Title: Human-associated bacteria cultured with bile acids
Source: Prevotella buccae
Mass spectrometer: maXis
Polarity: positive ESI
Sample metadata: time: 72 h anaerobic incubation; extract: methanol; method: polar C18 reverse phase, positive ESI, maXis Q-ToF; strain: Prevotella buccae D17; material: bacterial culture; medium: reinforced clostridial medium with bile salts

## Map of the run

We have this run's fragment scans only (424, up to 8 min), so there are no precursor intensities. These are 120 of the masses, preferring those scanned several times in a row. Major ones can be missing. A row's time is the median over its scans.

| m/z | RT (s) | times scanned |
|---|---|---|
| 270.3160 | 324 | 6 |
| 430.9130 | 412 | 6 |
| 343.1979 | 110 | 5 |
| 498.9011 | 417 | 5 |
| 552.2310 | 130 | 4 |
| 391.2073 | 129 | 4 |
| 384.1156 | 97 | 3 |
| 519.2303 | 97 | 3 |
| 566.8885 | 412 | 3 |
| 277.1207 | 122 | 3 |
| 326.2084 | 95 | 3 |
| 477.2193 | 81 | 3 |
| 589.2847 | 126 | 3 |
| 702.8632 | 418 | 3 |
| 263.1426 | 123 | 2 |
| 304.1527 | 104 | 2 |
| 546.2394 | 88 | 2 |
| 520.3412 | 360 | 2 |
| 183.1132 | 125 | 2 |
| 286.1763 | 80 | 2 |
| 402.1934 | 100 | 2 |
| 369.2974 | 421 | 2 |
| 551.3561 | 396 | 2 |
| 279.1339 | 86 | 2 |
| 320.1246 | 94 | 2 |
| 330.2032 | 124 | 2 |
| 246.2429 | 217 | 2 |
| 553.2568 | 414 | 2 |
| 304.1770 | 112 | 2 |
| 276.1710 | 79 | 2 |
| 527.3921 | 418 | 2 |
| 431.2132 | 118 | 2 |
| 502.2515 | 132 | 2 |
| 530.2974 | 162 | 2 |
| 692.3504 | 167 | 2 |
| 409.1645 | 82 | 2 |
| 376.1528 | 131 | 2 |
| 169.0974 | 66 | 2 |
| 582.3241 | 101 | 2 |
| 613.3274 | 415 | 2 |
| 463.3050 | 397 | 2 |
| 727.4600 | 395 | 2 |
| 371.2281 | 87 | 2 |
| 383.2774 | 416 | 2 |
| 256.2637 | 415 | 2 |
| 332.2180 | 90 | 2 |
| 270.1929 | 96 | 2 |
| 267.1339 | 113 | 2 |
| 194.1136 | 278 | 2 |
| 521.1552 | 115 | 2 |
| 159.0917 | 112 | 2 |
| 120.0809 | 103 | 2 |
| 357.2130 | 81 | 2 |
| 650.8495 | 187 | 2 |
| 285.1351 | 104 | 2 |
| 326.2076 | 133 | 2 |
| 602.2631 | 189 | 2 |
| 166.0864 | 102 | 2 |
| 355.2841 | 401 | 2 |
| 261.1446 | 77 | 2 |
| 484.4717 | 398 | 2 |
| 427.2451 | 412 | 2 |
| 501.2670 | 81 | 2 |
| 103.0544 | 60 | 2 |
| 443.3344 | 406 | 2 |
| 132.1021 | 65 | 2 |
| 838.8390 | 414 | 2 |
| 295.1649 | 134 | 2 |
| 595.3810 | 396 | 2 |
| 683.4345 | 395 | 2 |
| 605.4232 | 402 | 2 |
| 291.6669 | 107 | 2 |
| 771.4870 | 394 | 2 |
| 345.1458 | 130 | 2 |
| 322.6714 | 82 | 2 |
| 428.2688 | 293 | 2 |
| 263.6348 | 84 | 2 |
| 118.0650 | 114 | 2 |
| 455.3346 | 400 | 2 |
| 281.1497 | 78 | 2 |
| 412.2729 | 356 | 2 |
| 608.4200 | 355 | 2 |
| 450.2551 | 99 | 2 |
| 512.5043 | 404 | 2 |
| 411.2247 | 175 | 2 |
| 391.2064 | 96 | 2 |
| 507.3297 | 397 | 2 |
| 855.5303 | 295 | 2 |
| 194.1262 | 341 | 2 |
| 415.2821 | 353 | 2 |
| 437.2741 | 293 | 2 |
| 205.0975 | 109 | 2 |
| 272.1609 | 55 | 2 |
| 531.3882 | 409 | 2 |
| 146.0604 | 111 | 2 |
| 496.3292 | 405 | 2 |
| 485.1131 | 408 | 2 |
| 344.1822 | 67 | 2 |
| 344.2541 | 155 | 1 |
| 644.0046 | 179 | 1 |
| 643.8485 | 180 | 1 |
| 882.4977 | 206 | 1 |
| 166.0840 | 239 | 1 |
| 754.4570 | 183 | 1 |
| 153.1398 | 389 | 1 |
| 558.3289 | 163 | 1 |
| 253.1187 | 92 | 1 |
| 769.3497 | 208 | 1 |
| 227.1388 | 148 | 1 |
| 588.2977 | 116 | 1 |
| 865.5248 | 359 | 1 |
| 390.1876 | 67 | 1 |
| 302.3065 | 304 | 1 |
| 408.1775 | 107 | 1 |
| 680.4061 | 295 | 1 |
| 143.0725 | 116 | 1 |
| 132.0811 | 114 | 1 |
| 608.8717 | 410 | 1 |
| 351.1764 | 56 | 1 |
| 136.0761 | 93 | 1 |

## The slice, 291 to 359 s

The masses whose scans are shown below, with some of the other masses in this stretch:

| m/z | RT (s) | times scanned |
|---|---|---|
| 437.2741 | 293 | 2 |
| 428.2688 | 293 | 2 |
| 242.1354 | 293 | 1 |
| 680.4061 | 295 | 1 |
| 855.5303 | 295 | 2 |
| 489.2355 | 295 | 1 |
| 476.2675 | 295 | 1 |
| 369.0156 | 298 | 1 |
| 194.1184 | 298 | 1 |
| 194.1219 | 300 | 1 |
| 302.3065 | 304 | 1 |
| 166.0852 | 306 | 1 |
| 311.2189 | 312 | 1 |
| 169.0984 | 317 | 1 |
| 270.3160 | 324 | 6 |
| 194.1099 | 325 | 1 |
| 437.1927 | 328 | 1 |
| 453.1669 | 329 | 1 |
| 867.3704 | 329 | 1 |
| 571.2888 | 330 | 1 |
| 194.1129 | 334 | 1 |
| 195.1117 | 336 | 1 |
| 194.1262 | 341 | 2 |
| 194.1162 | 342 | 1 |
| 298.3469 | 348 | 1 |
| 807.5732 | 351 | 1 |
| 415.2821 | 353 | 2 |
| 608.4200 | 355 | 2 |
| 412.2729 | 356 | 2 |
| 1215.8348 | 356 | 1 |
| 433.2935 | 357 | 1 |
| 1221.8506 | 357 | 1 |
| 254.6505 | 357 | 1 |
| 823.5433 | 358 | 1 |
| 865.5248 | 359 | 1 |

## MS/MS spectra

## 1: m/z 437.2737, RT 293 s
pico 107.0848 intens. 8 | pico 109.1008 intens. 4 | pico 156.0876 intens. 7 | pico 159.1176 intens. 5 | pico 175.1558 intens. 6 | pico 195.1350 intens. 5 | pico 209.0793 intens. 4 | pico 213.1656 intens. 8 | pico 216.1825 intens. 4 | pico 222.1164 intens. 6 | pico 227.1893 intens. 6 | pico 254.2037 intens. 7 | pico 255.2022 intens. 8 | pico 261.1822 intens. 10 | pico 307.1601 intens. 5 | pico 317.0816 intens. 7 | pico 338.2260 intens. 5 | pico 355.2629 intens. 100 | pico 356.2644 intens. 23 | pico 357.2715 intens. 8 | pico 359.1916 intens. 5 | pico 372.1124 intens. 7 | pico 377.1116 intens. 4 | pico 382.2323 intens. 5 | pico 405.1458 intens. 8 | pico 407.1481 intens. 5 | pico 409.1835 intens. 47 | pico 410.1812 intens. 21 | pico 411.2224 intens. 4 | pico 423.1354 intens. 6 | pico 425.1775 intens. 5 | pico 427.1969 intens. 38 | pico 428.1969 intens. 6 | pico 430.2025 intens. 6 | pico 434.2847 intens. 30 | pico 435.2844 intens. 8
Best ion formula, uncertain: C25H41O4S+. A better scan would help confirm this. Much of the strong signal is not assigned to this ion.

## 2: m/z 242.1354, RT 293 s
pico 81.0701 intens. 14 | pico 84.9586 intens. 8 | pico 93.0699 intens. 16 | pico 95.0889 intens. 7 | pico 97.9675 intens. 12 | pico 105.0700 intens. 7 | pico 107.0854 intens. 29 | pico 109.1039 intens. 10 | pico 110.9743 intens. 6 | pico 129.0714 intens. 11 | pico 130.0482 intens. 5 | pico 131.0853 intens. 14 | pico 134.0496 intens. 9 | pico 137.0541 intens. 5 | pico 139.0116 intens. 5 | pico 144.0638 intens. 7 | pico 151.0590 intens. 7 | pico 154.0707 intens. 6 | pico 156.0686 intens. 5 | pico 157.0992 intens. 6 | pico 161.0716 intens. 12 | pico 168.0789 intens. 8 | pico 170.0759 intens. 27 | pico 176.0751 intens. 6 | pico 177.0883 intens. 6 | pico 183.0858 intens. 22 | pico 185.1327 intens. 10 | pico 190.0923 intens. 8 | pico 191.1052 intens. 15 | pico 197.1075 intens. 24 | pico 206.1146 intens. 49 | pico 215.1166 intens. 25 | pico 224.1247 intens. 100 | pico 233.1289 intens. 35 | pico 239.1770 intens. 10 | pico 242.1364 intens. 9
Mass differences fit H2O to 224.1247, 2 H2O to 206.1146.

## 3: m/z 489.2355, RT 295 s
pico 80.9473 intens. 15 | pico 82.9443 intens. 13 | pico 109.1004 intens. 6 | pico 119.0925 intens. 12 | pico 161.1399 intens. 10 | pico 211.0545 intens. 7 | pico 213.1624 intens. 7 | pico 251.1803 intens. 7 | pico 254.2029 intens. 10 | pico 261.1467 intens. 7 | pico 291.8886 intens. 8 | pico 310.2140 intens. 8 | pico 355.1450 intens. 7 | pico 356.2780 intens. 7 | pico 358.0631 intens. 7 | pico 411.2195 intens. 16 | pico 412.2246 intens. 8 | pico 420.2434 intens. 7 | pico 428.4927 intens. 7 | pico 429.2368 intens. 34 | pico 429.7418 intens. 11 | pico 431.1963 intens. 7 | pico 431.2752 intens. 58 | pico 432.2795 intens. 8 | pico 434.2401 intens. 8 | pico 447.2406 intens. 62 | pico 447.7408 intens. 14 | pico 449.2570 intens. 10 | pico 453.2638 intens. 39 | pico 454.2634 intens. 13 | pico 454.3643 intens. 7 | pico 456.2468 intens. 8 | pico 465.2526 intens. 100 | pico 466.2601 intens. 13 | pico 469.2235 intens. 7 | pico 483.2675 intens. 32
By mass alone: 161.1399 C6H17N4O+, 109.1004 C8H13+.

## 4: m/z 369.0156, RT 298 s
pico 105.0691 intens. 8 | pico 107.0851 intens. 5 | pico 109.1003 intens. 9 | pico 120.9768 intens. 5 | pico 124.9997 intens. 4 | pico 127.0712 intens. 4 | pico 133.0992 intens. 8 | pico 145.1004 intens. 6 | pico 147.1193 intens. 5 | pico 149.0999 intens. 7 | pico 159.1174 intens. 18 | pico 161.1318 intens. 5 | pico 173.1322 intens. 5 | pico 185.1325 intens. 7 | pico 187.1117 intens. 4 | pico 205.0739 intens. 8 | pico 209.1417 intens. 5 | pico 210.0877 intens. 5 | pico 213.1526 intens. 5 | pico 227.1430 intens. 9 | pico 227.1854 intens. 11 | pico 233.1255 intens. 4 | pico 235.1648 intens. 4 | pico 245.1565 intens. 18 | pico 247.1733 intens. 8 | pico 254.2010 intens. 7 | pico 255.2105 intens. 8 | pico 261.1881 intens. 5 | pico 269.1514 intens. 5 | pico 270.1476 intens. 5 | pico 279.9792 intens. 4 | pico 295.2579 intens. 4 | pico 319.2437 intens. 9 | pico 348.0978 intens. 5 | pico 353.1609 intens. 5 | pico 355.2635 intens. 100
By mass alone: 161.1318 C12H17+, 159.1174 C12H15+, 145.1004 C11H13+, 109.1003 C8H13+, 105.0691 C8H9+.

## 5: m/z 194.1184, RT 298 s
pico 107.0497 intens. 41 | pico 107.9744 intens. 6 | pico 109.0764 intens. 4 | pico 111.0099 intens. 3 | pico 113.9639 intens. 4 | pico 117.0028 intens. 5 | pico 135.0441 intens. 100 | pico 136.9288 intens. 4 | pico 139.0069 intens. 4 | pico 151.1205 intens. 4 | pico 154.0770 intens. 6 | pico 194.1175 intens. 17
Mass differences fit C3H9N to 135.0441. Ion formula C11H16NO2+; adduct and structure open. A better scan would help confirm this.

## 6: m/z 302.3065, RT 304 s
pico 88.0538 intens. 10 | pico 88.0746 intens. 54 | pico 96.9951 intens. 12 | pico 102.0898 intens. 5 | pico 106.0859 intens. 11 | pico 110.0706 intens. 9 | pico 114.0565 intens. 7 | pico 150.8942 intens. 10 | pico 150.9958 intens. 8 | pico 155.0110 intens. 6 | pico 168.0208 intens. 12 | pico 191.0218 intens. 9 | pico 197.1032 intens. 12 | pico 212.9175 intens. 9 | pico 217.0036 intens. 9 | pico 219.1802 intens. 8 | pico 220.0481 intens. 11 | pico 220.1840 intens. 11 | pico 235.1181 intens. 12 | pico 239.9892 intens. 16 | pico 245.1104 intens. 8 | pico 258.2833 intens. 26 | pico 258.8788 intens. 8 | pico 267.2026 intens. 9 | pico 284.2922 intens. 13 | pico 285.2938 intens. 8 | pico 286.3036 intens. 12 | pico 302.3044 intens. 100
Best ion formula, uncertain: C18H40NO2+.

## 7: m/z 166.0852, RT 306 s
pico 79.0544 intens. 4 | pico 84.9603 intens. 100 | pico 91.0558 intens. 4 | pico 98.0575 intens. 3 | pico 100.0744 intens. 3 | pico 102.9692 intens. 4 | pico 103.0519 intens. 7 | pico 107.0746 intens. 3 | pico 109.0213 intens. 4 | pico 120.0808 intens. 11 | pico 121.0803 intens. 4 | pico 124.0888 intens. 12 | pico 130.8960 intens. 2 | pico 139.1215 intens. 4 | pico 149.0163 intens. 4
Mass differences fit CH2O2 to 120.0808. Best ion formula, uncertain: C9H12NO2+. A better scan would help confirm this. Much of the strong signal is not assigned to this ion.

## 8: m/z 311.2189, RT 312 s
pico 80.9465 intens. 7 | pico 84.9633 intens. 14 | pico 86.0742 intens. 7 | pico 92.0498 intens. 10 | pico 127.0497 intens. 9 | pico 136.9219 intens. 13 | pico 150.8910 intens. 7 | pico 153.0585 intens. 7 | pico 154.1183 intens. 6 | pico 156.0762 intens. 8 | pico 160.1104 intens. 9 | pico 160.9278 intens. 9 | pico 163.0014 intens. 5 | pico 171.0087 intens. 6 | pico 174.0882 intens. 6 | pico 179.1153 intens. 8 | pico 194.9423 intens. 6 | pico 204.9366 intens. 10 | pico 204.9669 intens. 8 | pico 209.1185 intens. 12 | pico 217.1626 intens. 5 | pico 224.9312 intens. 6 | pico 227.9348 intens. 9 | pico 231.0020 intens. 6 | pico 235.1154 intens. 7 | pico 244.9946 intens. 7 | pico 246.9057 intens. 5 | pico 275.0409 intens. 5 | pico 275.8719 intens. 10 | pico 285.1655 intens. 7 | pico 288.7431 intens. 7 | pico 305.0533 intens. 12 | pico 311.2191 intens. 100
Best ion formula, uncertain: C16H32NaO4+. Another ion of the same compound would help confirm this.

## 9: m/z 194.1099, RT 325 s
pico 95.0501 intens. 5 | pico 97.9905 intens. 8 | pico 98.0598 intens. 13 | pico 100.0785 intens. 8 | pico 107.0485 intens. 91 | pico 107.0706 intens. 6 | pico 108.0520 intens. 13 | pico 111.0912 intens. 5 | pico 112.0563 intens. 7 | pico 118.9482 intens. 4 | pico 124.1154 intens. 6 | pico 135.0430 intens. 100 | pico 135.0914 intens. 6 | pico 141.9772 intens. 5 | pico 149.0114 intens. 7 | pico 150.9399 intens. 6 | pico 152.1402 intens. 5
Unknown.

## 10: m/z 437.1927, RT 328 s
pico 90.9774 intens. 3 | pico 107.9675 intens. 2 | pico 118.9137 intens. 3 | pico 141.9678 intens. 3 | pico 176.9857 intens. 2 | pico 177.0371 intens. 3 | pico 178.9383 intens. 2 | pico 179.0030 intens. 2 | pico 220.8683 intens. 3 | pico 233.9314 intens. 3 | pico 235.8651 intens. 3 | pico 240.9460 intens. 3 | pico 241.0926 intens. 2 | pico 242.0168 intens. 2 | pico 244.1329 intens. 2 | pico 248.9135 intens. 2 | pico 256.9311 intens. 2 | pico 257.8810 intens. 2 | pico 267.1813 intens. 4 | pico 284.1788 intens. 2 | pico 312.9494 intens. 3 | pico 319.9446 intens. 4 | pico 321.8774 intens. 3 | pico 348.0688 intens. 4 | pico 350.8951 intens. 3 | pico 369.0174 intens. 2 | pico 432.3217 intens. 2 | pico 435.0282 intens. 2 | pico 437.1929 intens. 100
Best ion formula, uncertain: C24H30NaO6+. A better scan would help confirm this.

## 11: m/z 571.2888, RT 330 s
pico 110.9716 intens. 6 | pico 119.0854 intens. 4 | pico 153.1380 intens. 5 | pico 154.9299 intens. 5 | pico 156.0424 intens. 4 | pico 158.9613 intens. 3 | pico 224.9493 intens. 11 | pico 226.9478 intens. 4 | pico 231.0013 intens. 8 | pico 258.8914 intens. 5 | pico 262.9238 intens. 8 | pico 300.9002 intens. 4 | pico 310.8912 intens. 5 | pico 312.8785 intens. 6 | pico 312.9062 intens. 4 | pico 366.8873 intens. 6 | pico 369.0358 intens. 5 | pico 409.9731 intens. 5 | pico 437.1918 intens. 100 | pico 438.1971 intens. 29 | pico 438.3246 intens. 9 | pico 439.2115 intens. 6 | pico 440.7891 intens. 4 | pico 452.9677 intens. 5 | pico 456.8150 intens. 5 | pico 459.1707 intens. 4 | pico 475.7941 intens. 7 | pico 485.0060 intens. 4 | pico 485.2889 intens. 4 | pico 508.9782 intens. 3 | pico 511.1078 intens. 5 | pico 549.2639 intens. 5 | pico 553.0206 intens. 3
Best ion formula, uncertain: C32H43O9+. A better scan would help confirm this.

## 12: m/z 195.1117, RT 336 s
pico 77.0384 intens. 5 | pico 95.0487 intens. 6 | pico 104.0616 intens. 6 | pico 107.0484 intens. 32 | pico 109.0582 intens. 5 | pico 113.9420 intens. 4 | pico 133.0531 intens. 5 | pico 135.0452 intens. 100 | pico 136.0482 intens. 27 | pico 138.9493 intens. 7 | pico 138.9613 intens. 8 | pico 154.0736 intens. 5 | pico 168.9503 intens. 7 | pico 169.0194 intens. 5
Best ion formula, uncertain: C10H15N2O2+. A better scan would help confirm this.

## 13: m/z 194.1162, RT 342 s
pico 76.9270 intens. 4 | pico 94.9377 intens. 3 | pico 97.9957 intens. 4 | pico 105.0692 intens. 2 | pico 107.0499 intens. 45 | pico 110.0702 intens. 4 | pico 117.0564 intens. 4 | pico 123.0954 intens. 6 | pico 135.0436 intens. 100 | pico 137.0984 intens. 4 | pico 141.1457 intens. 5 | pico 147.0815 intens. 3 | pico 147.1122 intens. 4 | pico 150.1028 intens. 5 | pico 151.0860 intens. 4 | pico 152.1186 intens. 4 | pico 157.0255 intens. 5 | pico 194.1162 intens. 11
Mass differences fit C3H9N to 135.0436.

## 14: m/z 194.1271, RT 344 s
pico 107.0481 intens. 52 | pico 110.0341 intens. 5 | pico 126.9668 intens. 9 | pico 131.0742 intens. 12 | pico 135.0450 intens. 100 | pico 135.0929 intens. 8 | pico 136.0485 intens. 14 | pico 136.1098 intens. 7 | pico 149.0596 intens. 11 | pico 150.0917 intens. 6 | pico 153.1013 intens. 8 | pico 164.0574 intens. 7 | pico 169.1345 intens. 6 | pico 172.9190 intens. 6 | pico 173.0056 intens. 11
Not annotated.

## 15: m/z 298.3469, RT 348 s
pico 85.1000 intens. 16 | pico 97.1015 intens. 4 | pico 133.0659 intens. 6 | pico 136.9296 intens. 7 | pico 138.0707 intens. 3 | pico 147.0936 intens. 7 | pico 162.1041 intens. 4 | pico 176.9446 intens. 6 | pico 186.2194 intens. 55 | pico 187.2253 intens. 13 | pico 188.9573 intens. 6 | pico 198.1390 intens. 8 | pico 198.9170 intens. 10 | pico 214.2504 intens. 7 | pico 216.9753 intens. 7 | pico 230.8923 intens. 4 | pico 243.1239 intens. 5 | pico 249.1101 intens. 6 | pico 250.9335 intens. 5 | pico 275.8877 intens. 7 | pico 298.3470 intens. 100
Best ion formula, uncertain: C20H44N+.

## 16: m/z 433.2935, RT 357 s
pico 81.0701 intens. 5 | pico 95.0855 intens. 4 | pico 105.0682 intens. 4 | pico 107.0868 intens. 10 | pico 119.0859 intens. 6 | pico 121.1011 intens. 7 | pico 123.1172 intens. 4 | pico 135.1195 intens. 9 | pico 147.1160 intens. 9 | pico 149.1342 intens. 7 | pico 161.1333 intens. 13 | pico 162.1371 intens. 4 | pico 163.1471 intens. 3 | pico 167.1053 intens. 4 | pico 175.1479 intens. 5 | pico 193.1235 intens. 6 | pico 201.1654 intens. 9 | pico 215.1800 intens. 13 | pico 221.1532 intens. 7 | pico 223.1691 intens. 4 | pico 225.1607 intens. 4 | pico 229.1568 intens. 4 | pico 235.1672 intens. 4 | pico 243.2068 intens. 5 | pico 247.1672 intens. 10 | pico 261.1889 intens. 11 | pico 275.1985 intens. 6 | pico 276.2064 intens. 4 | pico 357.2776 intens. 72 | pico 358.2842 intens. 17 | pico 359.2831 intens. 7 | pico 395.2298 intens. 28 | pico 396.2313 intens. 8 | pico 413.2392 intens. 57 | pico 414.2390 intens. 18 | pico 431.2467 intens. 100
Ion formula C24H42NaO5+; adduct and structure open. Another ion of the same compound would help confirm this. Much of the strong signal is not assigned to this ion.

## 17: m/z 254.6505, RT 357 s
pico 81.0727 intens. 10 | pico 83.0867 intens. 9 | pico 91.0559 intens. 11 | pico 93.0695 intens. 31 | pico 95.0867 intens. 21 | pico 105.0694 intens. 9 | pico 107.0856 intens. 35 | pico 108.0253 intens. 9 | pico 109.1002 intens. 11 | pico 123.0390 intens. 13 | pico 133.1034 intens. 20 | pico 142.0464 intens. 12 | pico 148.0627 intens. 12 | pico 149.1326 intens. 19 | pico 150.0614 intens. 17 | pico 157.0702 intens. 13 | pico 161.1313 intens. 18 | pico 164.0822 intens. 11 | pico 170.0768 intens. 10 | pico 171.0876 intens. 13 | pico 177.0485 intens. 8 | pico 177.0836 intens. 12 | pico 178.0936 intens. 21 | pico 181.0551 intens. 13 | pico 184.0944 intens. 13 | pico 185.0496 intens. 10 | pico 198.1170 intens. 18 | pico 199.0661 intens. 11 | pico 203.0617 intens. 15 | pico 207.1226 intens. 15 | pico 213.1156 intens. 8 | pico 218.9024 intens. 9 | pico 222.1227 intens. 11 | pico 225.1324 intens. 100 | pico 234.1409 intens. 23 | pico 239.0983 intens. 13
Not annotated.

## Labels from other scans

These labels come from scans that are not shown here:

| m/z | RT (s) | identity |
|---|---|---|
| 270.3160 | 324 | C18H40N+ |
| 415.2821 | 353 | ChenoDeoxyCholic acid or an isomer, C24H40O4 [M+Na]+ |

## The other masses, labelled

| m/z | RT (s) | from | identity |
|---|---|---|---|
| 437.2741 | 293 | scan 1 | tentatively C25H41O4S+ (the spectrum may be mixed) |
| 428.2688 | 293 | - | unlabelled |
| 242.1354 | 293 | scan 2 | unlabelled |
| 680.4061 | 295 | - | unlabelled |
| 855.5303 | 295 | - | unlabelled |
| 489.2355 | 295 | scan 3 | unlabelled |
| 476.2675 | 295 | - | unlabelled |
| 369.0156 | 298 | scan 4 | unlabelled |
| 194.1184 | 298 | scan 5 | probably C11H16NO2+ |
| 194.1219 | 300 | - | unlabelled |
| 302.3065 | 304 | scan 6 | tentatively C18H40NO2+ |
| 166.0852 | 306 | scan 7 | tentatively C9H12NO2+ (the spectrum may be mixed) |
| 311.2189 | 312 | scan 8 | tentatively C16H32NaO4+ |
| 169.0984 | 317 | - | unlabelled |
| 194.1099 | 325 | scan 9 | unlabelled |
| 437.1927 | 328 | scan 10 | tentatively C24H30NaO6+ |
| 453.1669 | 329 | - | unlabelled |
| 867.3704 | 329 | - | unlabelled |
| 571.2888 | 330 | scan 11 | tentatively C32H43O9+ |
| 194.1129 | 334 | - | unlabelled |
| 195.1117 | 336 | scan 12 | tentatively C10H15N2O2+ |
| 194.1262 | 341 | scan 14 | unlabelled |
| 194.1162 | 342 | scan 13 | unlabelled |
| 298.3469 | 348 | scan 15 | tentatively C20H44N+ |
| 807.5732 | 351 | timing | probably [2M+Na]+ of the molecule that gives 415.2821 (ChenoDeoxyCholic acid or an isomer) |
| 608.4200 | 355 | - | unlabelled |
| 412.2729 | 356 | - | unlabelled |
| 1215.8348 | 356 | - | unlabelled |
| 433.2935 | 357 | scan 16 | probably C24H42NaO5+ (the spectrum may be mixed) |
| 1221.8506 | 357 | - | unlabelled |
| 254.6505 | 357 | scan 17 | unlabelled |
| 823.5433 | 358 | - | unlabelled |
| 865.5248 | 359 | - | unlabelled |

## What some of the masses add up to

- At 353 s, 2 masses probably come from one molecule, ChenoDeoxyCholic acid or an isomer (C24H40O4): 415.2821 [M+Na]+ and 807.5732 [2M+Na]+.